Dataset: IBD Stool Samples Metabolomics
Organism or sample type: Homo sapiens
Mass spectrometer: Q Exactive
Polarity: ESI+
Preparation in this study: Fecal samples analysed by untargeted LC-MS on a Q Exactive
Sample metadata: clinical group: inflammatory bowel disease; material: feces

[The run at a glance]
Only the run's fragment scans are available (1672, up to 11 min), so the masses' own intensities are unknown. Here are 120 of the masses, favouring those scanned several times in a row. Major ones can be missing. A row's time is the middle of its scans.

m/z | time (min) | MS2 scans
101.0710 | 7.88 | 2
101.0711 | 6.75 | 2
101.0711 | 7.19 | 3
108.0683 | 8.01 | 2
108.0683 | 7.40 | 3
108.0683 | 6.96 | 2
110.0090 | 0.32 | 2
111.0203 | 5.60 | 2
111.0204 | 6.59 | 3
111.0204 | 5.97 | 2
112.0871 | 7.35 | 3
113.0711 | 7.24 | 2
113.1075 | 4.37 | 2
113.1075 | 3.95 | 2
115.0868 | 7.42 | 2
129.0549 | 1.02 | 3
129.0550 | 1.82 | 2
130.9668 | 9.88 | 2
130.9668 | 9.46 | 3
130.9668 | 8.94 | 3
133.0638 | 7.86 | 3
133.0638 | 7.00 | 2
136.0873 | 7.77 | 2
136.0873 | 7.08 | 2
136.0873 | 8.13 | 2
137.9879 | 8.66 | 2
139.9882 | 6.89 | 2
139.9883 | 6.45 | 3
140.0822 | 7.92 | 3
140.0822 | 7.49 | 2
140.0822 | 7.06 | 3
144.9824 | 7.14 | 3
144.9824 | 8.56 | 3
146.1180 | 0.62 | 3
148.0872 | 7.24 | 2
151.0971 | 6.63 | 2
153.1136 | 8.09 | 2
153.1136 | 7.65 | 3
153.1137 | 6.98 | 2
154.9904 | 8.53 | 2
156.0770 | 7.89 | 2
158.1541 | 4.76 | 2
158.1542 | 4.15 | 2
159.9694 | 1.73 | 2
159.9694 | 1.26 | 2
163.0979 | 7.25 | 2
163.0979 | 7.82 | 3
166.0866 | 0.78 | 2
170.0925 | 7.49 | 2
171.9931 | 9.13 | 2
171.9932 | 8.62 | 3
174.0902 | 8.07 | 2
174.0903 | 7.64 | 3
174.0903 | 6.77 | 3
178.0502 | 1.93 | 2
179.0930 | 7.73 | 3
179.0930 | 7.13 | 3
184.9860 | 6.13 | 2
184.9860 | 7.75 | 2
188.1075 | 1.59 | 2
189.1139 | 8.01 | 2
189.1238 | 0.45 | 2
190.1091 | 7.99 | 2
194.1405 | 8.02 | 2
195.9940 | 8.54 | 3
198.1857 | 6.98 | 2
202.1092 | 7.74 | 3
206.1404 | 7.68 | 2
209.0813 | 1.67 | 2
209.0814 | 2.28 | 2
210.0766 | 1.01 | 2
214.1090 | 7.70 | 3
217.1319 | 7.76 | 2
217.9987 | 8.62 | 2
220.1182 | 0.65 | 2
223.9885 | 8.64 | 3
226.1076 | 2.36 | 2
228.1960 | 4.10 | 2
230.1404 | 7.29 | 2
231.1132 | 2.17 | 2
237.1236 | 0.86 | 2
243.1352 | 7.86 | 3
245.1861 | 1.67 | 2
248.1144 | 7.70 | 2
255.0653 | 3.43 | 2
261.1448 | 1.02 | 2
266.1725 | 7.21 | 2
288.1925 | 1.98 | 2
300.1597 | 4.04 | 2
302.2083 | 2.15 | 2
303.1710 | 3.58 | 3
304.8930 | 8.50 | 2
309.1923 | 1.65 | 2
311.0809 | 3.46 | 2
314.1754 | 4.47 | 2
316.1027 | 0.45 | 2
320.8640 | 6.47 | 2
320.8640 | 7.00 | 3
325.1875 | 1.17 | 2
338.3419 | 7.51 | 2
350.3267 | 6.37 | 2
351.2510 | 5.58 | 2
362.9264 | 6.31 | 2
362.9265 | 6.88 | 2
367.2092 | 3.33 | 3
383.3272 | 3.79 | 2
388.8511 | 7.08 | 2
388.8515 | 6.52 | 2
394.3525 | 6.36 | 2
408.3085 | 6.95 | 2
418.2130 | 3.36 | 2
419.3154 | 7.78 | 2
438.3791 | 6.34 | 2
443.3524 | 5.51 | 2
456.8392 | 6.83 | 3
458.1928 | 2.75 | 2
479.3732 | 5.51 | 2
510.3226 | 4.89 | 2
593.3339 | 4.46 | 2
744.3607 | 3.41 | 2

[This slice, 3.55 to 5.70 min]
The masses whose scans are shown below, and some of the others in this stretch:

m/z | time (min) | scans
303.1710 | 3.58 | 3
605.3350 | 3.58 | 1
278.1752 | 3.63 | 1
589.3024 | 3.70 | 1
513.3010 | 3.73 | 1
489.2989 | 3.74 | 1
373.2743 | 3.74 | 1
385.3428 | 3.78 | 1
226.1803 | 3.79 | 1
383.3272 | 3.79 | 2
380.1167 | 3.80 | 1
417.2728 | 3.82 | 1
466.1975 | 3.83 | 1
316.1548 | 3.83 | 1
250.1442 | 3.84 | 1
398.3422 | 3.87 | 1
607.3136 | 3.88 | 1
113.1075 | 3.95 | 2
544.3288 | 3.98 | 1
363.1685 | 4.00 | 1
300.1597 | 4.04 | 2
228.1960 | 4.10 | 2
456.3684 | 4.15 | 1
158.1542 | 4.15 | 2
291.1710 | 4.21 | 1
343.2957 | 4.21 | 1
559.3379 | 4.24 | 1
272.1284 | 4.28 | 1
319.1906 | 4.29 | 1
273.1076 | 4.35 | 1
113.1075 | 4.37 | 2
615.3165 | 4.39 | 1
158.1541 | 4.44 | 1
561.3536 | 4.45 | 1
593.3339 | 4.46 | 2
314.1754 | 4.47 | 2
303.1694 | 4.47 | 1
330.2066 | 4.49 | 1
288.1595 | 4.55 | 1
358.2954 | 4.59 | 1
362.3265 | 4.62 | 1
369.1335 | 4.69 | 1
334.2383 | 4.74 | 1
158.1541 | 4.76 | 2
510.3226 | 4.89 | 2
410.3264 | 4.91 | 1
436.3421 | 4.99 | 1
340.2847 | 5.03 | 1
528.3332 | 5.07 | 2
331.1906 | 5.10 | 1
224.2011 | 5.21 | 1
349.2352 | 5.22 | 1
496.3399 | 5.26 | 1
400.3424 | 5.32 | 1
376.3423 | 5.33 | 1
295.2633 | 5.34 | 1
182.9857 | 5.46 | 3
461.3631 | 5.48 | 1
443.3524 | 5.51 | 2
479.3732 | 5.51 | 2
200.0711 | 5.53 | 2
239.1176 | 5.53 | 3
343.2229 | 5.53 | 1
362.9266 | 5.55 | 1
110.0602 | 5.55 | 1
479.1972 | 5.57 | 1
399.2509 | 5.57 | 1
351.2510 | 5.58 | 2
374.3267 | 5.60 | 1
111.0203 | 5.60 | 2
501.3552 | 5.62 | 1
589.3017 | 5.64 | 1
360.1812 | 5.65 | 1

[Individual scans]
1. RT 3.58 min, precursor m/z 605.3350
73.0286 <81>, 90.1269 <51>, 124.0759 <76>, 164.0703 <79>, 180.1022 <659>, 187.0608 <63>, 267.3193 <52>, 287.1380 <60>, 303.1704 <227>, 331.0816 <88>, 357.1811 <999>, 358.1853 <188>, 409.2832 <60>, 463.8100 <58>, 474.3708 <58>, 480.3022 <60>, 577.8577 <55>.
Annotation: Small ions: 124.0759 C7H10NO+, 73.0286 C3H5O2+.

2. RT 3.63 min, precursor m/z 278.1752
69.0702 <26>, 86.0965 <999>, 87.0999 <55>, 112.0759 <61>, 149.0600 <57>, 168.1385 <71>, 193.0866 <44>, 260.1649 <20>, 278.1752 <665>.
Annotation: Ion formula C16H24NO3+; adduct and structure open. Class: Piperidines.
Peaks:
m/z 278.1752 C16H24NO3+ precursor
m/z 193.0866 C11H13O3+ (loss of C5H11N)
m/z 168.1385 C10H18NO+
m/z 149.0600 C9H9O2+
m/z 112.0759 C6H10NO+
m/z 86.0965 C5H12N+

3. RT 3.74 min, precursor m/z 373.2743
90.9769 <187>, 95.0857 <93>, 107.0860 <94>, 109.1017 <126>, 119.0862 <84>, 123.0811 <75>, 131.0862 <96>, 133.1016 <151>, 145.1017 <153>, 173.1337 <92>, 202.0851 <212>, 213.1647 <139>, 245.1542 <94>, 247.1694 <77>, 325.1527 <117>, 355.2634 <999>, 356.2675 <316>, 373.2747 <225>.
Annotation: Ion formula C24H37O3+; adduct and structure open. Class: Steroids and steroid derivatives.
Peaks:
m/z 373.2747 C24H37O3+ precursor
m/z 355.2634 C24H35O2+ (loss of H2O)
m/z 247.1694 C16H23O2+
m/z 245.1542 C16H21O2+
m/z 213.1647 C16H21+
m/z 173.1337 C13H17+
m/z 145.1017 C11H13+
m/z 133.1016 C10H13+
m/z 131.0862 C10H11+
m/z 123.0811 C8H11O+
m/z 119.0862 C9H11+
m/z 109.1017 C8H13+
m/z 107.0860 C8H11+
m/z 95.0857 C7H11+

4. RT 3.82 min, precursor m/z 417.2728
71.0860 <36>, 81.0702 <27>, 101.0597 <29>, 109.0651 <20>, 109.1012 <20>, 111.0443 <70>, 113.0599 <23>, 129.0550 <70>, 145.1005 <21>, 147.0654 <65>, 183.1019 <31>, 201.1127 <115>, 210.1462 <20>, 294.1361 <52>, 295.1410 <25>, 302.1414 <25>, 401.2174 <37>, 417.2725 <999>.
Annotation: Ion formula C22H38N2NaO4+; adduct and structure open. This ion alone may not settle the call.
Peaks:
m/z 417.2725 C22H38N2NaO4+ precursor
m/z 210.1462 C10H21NNaO2+
m/z 201.1127 C10H17O4+
m/z 183.1019 C10H15O3+
m/z 147.0654 C6H11O4+
m/z 145.1005 C11H13+
m/z 129.0550 C6H9O3+
m/z 113.0599 C6H9O2+
m/z 111.0443 C6H7O2+
m/z 109.1012 C8H13+
m/z 109.0651 C7H9O+
m/z 101.0597 C5H9O2+
m/z 81.0702 C6H9+
m/z 71.0860 C5H11+

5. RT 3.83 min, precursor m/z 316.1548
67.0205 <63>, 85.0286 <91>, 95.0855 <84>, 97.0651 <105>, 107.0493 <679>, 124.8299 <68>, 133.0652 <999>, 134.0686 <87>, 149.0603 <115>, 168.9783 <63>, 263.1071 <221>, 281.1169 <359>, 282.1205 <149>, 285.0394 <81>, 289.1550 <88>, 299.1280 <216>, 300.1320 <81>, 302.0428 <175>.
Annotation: Tentative: Enterolactone (C18H18O4, [M+NH4]+), O=C1OCC(Cc2cccc(O)c2)C1Cc1cccc(O)c1, or a close isomer. (Lignans, neolignans and related compounds / Furanoid lignans).
Peaks:
m/z 299.1280 C18H19O4+ (loss of NH3)
m/z 281.1169 C18H17O3+ (loss of H2O + NH3)
m/z 263.1071 C18H15O2+ (loss of 2 H2O + NH3)
m/z 149.0603 C9H9O2+
m/z 133.0652 C9H9O+
m/z 107.0493 C7H7O+

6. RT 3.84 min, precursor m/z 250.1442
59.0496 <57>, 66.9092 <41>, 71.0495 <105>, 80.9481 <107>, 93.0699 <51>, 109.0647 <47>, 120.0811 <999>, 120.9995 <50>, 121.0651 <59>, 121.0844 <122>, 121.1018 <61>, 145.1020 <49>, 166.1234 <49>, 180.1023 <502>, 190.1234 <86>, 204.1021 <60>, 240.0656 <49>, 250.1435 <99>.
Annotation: Level 3: related to the [M+H]+ ion of 3-hydroxypentanoyl phenylalanine, CCC(O)CC(=O)NC(Cc1ccccc1)C(=O)O, with -O (-15.9949 Da). Likely C14H19NO3, observed as [M+H]+. The formula is firmer than the structure.
Peaks:
m/z 250.1435 C14H20NO3+ precursor
m/z 190.1234 C12H16NO+ (loss of C2H4O2)
m/z 180.1023 C10H14NO2+ (loss of C4H6O)
m/z 121.0651 C8H9O+
m/z 120.0811 C8H10N+
m/z 71.0495 C4H7O+
m/z 59.0496 C3H7O+

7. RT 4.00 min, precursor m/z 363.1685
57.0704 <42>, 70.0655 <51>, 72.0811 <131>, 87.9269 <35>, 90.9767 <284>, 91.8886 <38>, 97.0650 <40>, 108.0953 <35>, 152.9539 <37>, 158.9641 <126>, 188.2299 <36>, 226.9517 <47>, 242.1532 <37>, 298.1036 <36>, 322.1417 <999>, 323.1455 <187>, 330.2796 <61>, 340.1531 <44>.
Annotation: Tentative composition C20H24N2NaO3+.
Peaks:
m/z 322.1417 C18H21NNaO3+ (loss of C2H3N)
m/z 72.0811 C4H10N+
m/z 70.0655 C4H8N+
m/z 57.0704 C4H9+

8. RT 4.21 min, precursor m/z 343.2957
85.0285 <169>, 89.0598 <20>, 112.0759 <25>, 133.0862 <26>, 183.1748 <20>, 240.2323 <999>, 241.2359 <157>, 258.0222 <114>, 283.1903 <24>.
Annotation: Ion formula C19H39N2O3+; adduct and structure open. Class: Carboxylic acids and derivatives.
Peaks:
m/z 240.2323 C15H30NO+
m/z 85.0285 C4H5O2+

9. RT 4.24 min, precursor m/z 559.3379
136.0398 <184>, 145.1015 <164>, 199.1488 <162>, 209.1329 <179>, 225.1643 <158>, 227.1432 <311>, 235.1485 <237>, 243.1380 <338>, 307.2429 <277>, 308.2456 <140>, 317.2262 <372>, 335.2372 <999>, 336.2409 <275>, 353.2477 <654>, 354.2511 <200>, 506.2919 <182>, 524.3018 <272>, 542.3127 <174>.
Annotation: C31H47N2O7+; most likely C31H43NO7 as [M+NH4]+. No structure assigned. Class: Steroids and steroid derivatives.
Chance of each structure for C31H43NO7 [M+NH4]+:
CC(CCC(=O)Nc1ccc(O)c(C(=O)O)c1)C1CCC2C3C(=O)CC4CC(O)CCC4(C)C3CC(O)C12C (in silico), p=20%
not listed, p=80%
Peaks:
m/z 542.3127 C31H44NO7+ (loss of NH3)
m/z 524.3018 C31H42NO6+ (loss of H2O + NH3)
m/z 506.2919 C31H40NO5+ (loss of 2 H2O + NH3)
m/z 353.2477 C24H33O2+
m/z 335.2372 C24H31O+
m/z 317.2262 C24H29+
m/z 308.2456 C18H32N2O2+•
m/z 307.2429 C23H31+
m/z 243.1380 C16H19O2+
m/z 235.1485 C18H19+
m/z 227.1432 C16H19O+
m/z 225.1643 C17H21+
m/z 209.1329 C16H17+
m/z 199.1488 C15H19+
m/z 145.1015 C11H13+
m/z 136.0398 C7H6NO2+

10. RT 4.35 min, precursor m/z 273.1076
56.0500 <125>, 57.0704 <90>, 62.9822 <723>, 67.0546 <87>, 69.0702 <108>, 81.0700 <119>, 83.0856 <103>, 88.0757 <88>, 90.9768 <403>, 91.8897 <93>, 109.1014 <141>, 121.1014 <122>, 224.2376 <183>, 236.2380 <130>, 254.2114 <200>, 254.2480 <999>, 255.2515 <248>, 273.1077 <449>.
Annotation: Small ions: 121.1014 C9H13+, 88.0757 C4H10NO+, 83.0856 C6H11+, 81.0700 C6H9+, 69.0702 C5H9+, 67.0546 C5H7+, 57.0704 C4H9+, 56.0500 C3H6N+.

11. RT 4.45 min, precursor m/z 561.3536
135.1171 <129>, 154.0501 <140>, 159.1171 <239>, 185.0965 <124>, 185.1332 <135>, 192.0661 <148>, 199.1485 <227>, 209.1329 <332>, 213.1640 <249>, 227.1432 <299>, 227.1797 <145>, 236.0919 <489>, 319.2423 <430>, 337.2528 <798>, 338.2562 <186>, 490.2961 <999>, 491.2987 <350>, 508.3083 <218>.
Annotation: C31H49N2O7+; most likely C31H45NO7 as [M+NH4]+. No structure assigned. Class: Steroids and steroid derivatives.
Chance of each structure for C31H45NO7 [M+NH4]+:
CC(CCC(=O)Nc1ccc(O)c(C(=O)O)c1)C1CCC2C3C(O)CC4CC(O)CCC4(C)C3CC(O)C12C (in silico), p=15%
not listed, p=85%
Peaks:
m/z 508.3083 C31H42NO5+ (loss of 2 H2O + NH3)
m/z 490.2961 C31H40NO4+
m/z 337.2528 C24H33O+
m/z 319.2423 C24H31+
m/z 236.0919 C12H14NO4+
m/z 227.1797 C17H23+
m/z 227.1432 C16H19O+
m/z 213.1640 C16H21+
m/z 209.1329 C16H17+
m/z 199.1485 C15H19+
m/z 192.0661 C10H10NO3+
m/z 185.1332 C14H17+
m/z 185.0965 C13H13O+
m/z 159.1171 C12H15+
m/z 154.0501 C7H8NO3+
m/z 135.1171 C10H15+

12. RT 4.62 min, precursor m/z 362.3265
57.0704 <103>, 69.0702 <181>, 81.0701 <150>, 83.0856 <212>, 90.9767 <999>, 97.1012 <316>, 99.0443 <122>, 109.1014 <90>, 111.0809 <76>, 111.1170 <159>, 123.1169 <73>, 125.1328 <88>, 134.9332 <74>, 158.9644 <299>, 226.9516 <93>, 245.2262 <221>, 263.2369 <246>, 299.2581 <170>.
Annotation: Tentative composition C20H44NO4+.
Peaks:
m/z 299.2581 C18H35O3+
m/z 263.2369 C18H31O+
m/z 245.2262 C18H29+
m/z 125.1328 C9H17+
m/z 123.1169 C9H15+
m/z 111.1170 C8H15+
m/z 111.0809 C7H11O+
m/z 109.1014 C8H13+
m/z 99.0443 C5H7O2+
m/z 97.1012 C7H13+
m/z 83.0856 C6H11+
m/z 81.0701 C6H9+
m/z 69.0702 C5H9+
m/z 57.0704 C4H9+

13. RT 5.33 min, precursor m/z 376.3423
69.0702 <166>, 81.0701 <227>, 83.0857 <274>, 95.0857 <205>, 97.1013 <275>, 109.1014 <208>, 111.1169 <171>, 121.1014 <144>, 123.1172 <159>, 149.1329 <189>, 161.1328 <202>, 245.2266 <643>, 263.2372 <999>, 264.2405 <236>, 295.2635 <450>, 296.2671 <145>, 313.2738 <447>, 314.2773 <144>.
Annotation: C21H46NO4+; most likely C21H42O4 as [M+NH4]+. No structure assigned. Class: Fatty Acyls.
Chance of each structure for C21H42O4 [M+NH4]+:
methyl 9,10-dimethoxyoctadecanoate, CCCCCCCCC(OC)C(CCCCCCCC(=O)OC)OC, p=6%
CCCCCCC(CCC(CCCCCCCC(=O)OC)OC)OC (in silico), p=5%
not listed, p=89%
Peaks:
m/z 313.2738 C19H37O3+
m/z 295.2635 C19H35O2+
m/z 263.2372 C18H31O+
m/z 245.2266 C18H29+
m/z 161.1328 C12H17+
m/z 149.1329 C11H17+
m/z 123.1172 C9H15+
m/z 121.1014 C9H13+
m/z 111.1169 C8H15+
m/z 109.1014 C8H13+
m/z 97.1013 C7H13+
m/z 95.0857 C7H11+
m/z 83.0857 C6H11+
m/z 81.0701 C6H9+
m/z 69.0702 C5H9+

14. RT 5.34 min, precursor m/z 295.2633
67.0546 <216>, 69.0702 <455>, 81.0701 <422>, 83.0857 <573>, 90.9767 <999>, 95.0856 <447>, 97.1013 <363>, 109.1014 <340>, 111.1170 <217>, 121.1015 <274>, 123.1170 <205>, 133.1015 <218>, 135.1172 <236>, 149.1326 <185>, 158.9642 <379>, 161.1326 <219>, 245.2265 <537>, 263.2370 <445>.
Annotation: Ion formula C19H35O2+; adduct and structure open. Class: Fatty Acyls.
Peaks:
m/z 263.2370 C18H31O+ (loss of CH4O)
m/z 245.2265 C18H29+
m/z 161.1326 C12H17+
m/z 149.1326 C11H17+
m/z 135.1172 C10H15+
m/z 133.1015 C10H13+
m/z 123.1170 C9H15+
m/z 121.1015 C9H13+
m/z 111.1170 C8H15+
m/z 109.1014 C8H13+
m/z 97.1013 C7H13+
m/z 95.0856 C7H11+
m/z 83.0857 C6H11+
m/z 81.0701 C6H9+
m/z 69.0702 C5H9+
m/z 67.0546 C5H7+

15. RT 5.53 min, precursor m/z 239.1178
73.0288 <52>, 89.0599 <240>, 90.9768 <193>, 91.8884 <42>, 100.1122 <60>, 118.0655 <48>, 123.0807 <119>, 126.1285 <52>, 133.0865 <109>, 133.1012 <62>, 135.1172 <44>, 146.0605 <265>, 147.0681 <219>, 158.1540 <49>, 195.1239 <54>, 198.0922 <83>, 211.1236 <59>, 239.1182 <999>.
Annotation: Tentative composition C15H15N2O+. A better scan would help confirm this.

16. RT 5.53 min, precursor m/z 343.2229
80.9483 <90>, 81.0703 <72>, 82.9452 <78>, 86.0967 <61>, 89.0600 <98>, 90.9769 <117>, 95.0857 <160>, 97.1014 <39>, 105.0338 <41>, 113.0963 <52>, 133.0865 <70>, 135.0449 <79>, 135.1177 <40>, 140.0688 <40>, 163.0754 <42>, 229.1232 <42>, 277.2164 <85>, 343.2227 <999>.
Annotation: Small ions: 135.1177 C10H15+, 133.0865 C6H13O3+, 113.0963 C7H13O+, 97.1014 C7H13+, 95.0857 C7H11+, 89.0600 C4H9O2+, 86.0967 C5H12N+, 81.0703 C6H9+. Often a marker: 133.0865 (polyethylene glycol unit), 89.0600 (polyethylene glycol unit), 86.0967 (leucine or isoleucine immonium); isomers are possible.

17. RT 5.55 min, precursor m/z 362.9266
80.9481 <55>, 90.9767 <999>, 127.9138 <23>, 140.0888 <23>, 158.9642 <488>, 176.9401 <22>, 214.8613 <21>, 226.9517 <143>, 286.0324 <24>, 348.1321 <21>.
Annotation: Reads as salt cluster ion.

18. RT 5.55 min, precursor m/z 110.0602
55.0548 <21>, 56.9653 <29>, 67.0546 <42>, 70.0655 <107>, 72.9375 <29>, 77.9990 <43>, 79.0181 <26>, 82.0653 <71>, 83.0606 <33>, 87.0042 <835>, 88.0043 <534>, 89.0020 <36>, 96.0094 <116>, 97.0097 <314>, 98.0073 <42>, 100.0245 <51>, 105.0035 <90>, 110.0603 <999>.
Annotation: Ion formula C6H8NO+; adduct and structure open. This ion alone may not settle the call. Much of the strong signal is not assigned to this ion.

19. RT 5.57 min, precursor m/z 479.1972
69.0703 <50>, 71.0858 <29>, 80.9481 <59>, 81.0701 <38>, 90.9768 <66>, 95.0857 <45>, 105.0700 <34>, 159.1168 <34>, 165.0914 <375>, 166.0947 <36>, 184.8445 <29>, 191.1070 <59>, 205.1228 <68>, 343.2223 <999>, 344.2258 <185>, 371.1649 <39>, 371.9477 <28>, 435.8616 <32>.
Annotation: Small ions: 69.0703 C5H9+.

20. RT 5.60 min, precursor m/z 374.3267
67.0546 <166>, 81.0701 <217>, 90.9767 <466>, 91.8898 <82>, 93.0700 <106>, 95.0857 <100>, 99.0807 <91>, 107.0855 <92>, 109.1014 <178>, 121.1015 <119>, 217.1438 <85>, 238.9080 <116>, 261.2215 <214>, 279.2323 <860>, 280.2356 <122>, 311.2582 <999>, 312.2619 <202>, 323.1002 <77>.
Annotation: C21H44NO4+; most likely C21H40O4 as [M+NH4]+. No structure assigned.
Peaks:
m/z 311.2582 C19H35O3+
m/z 279.2323 C18H31O2+
m/z 261.2215 C18H29O+
m/z 217.1438 C11H21O4+
m/z 121.1015 C9H13+
m/z 109.1014 C8H13+
m/z 107.0855 C8H11+
m/z 99.0807 C6H11O+
m/z 95.0857 C7H11+
m/z 93.0700 C7H9+
m/z 81.0701 C6H9+
m/z 67.0546 C5H7+

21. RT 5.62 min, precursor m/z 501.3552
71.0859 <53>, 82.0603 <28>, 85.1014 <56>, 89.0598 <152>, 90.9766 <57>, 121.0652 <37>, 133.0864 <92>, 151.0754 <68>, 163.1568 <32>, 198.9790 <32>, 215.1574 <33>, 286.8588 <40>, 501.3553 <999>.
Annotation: C29H50NaO5+; most likely C29H50O5 as [M+Na]+. No structure assigned. Class: Prenol lipids. This ion alone may not settle the call.
Peaks:
m/z 501.3553 C29H50NaO5+ precursor
m/z 151.0754 C9H11O2+
m/z 121.0652 C8H9O+
m/z 85.1014 C6H13+
m/z 71.0859 C5H11+

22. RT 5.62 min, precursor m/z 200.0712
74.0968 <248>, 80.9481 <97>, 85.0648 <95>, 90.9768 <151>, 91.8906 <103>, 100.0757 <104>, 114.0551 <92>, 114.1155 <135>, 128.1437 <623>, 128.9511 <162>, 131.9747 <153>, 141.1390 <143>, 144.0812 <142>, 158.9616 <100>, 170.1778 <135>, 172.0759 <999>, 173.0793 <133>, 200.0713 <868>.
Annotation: Losses from the precursor: CO to 172.0759. Small ions: 144.0812 C10H10N+.

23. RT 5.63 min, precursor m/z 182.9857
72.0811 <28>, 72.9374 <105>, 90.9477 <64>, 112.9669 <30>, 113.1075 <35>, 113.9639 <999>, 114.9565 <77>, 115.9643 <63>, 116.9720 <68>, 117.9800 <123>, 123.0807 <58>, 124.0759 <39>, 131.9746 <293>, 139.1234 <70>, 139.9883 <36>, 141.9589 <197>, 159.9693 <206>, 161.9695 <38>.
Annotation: Reads as inorganic or metal-containing ion.

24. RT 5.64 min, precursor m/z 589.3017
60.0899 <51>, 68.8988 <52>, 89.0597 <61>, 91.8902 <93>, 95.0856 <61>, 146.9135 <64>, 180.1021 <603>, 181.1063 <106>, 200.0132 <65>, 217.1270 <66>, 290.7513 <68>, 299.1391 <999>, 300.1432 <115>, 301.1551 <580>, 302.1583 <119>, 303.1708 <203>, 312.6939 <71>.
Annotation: Tentatively C=CC1=C(C)C(Cc2[nH]c(Cc3[nH]c(C=C4NC(=O)C(C)=C4CC)c(C)c3CCC(=O)O)c(CCC(=O)O)c2C)NC1=O or a related isomer (C33H40N4O6, [M+H]+). Class: Tetrapyrroles and derivatives.
Peaks:
m/z 303.1708 C17H23N2O3+
m/z 301.1551 C17H21N2O3+
m/z 299.1391 C17H19N2O3+
m/z 180.1021 C10H14NO2+
m/z 95.0856 C7H11+

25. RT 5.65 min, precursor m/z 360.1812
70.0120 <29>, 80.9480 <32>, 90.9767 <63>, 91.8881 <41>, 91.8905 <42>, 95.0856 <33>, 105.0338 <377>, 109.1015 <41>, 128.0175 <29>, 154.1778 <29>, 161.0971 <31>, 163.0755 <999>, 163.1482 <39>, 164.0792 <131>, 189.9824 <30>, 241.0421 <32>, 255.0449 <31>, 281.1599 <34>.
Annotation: Tentative composition C20H26NO5+. This ion alone may not settle the call.
Peaks:
m/z 163.0755 C10H11O2+
m/z 109.1015 C8H13+
m/z 105.0338 C7H5O+

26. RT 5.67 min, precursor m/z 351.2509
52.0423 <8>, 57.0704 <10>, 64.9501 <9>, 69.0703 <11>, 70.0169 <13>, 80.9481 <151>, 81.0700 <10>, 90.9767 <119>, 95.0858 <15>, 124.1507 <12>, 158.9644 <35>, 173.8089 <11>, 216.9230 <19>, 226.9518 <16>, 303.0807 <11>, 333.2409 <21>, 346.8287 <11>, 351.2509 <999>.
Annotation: Ion formula C19H36NaO4+; adduct and structure open. This ion alone may not settle the call.

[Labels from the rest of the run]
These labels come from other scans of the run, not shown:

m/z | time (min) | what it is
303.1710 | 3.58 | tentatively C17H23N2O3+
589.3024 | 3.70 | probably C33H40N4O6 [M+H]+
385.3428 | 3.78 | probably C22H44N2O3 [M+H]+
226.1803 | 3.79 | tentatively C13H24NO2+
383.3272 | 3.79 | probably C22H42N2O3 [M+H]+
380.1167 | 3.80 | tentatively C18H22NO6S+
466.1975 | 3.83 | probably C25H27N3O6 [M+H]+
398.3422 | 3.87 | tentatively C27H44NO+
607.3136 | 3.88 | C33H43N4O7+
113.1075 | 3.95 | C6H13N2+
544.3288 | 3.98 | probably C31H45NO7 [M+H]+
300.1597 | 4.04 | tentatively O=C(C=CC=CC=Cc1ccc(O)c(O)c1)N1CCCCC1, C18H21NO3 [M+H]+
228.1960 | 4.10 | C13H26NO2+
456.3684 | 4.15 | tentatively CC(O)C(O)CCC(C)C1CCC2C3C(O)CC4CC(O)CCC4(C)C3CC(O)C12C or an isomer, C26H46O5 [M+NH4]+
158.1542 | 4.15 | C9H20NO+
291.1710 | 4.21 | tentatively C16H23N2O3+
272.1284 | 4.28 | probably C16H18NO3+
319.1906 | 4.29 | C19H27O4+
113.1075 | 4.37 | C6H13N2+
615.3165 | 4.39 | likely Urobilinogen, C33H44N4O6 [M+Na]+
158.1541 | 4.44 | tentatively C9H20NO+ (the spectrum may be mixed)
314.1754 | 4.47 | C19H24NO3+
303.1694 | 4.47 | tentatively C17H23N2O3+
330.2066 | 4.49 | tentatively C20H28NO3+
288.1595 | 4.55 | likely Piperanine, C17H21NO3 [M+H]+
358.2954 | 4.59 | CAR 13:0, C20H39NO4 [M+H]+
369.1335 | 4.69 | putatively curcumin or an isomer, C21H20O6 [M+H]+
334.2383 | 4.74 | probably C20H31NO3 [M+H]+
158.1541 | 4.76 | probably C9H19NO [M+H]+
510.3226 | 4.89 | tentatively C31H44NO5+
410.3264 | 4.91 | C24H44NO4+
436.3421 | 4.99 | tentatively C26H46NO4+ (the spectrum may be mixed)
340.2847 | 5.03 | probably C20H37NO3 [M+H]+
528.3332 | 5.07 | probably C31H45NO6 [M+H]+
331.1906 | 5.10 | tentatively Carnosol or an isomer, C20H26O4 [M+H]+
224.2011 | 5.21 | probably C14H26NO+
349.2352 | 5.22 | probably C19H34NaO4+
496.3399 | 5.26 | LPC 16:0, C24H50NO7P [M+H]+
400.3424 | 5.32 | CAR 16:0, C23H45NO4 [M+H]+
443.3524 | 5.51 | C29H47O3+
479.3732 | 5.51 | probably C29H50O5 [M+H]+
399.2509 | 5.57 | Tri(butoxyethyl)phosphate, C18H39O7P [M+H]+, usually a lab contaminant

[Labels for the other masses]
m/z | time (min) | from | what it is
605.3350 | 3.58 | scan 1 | unassigned
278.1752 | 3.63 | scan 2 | C16H24NO3+
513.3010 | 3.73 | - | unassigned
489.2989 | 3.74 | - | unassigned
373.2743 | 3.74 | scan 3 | C24H37O3+
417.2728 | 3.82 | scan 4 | probably C22H38N2NaO4+
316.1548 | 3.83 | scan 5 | tentatively Enterolactone or an isomer, C18H18O4 [M+NH4]+
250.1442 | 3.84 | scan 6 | probably C14H19NO3 [M+H]+
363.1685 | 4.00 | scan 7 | tentatively C20H24N2NaO3+
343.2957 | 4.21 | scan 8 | C19H39N2O3+
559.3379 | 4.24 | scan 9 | probably C31H43NO7 [M+NH4]+
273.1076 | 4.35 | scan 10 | unassigned
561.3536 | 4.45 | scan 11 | probably C31H45NO7 [M+NH4]+
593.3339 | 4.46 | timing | probably [M+H]+ of the molecule that gives 615.3165 (likely Urobilinogen)
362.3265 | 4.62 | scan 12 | tentatively C20H44NO4+
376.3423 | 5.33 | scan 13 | probably C21H42O4 [M+NH4]+
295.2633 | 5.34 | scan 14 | C19H35O2+
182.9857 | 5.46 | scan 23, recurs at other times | probably an inorganic or metal-containing ion (perhaps background, or a peak's tail)
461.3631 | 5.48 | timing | probably [M+H-H2O]+ of the molecule that gives 479.3732 (C29H50O5)
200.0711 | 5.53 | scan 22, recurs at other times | unassigned (perhaps background, or a peak's tail)
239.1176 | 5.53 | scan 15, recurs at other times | tentatively C15H15N2O+ (perhaps background, or a peak's tail)
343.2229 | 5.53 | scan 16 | unassigned
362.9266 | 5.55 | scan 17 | probably a salt cluster ion
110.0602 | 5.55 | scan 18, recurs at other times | probably C6H8NO+ (the spectrum may be mixed) (perhaps background, or a peak's tail)
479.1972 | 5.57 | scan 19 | unassigned
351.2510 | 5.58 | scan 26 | probably C19H36NaO4+
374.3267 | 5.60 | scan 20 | probably C21H40O4 [M+NH4]+
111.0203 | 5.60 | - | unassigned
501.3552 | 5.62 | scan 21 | probably C29H50O5 [M+Na]+
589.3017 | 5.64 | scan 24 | tentatively C=CC1=C(C)C(Cc2[nH]c(Cc3[nH]c(C=C4NC(=O)C(C)=C4CC)c(C)c3CCC(=O)O)c(CCC(=O)O)c2C)NC1=O or an isomer, C33H40N4O6 [M+H]+
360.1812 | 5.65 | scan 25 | tentatively C20H26NO5+

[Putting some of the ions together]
- At 4.39 min, 2 masses probably come from one molecule, likely Urobilinogen (C33H44N4O6): 615.3165 [M+Na]+ and 593.3339 [M+H]+.
- At 5.51 min, 2 masses probably come from one molecule, C29H50O5: 479.3732 [M+H]+ and 461.3631 [M+H-H2O]+.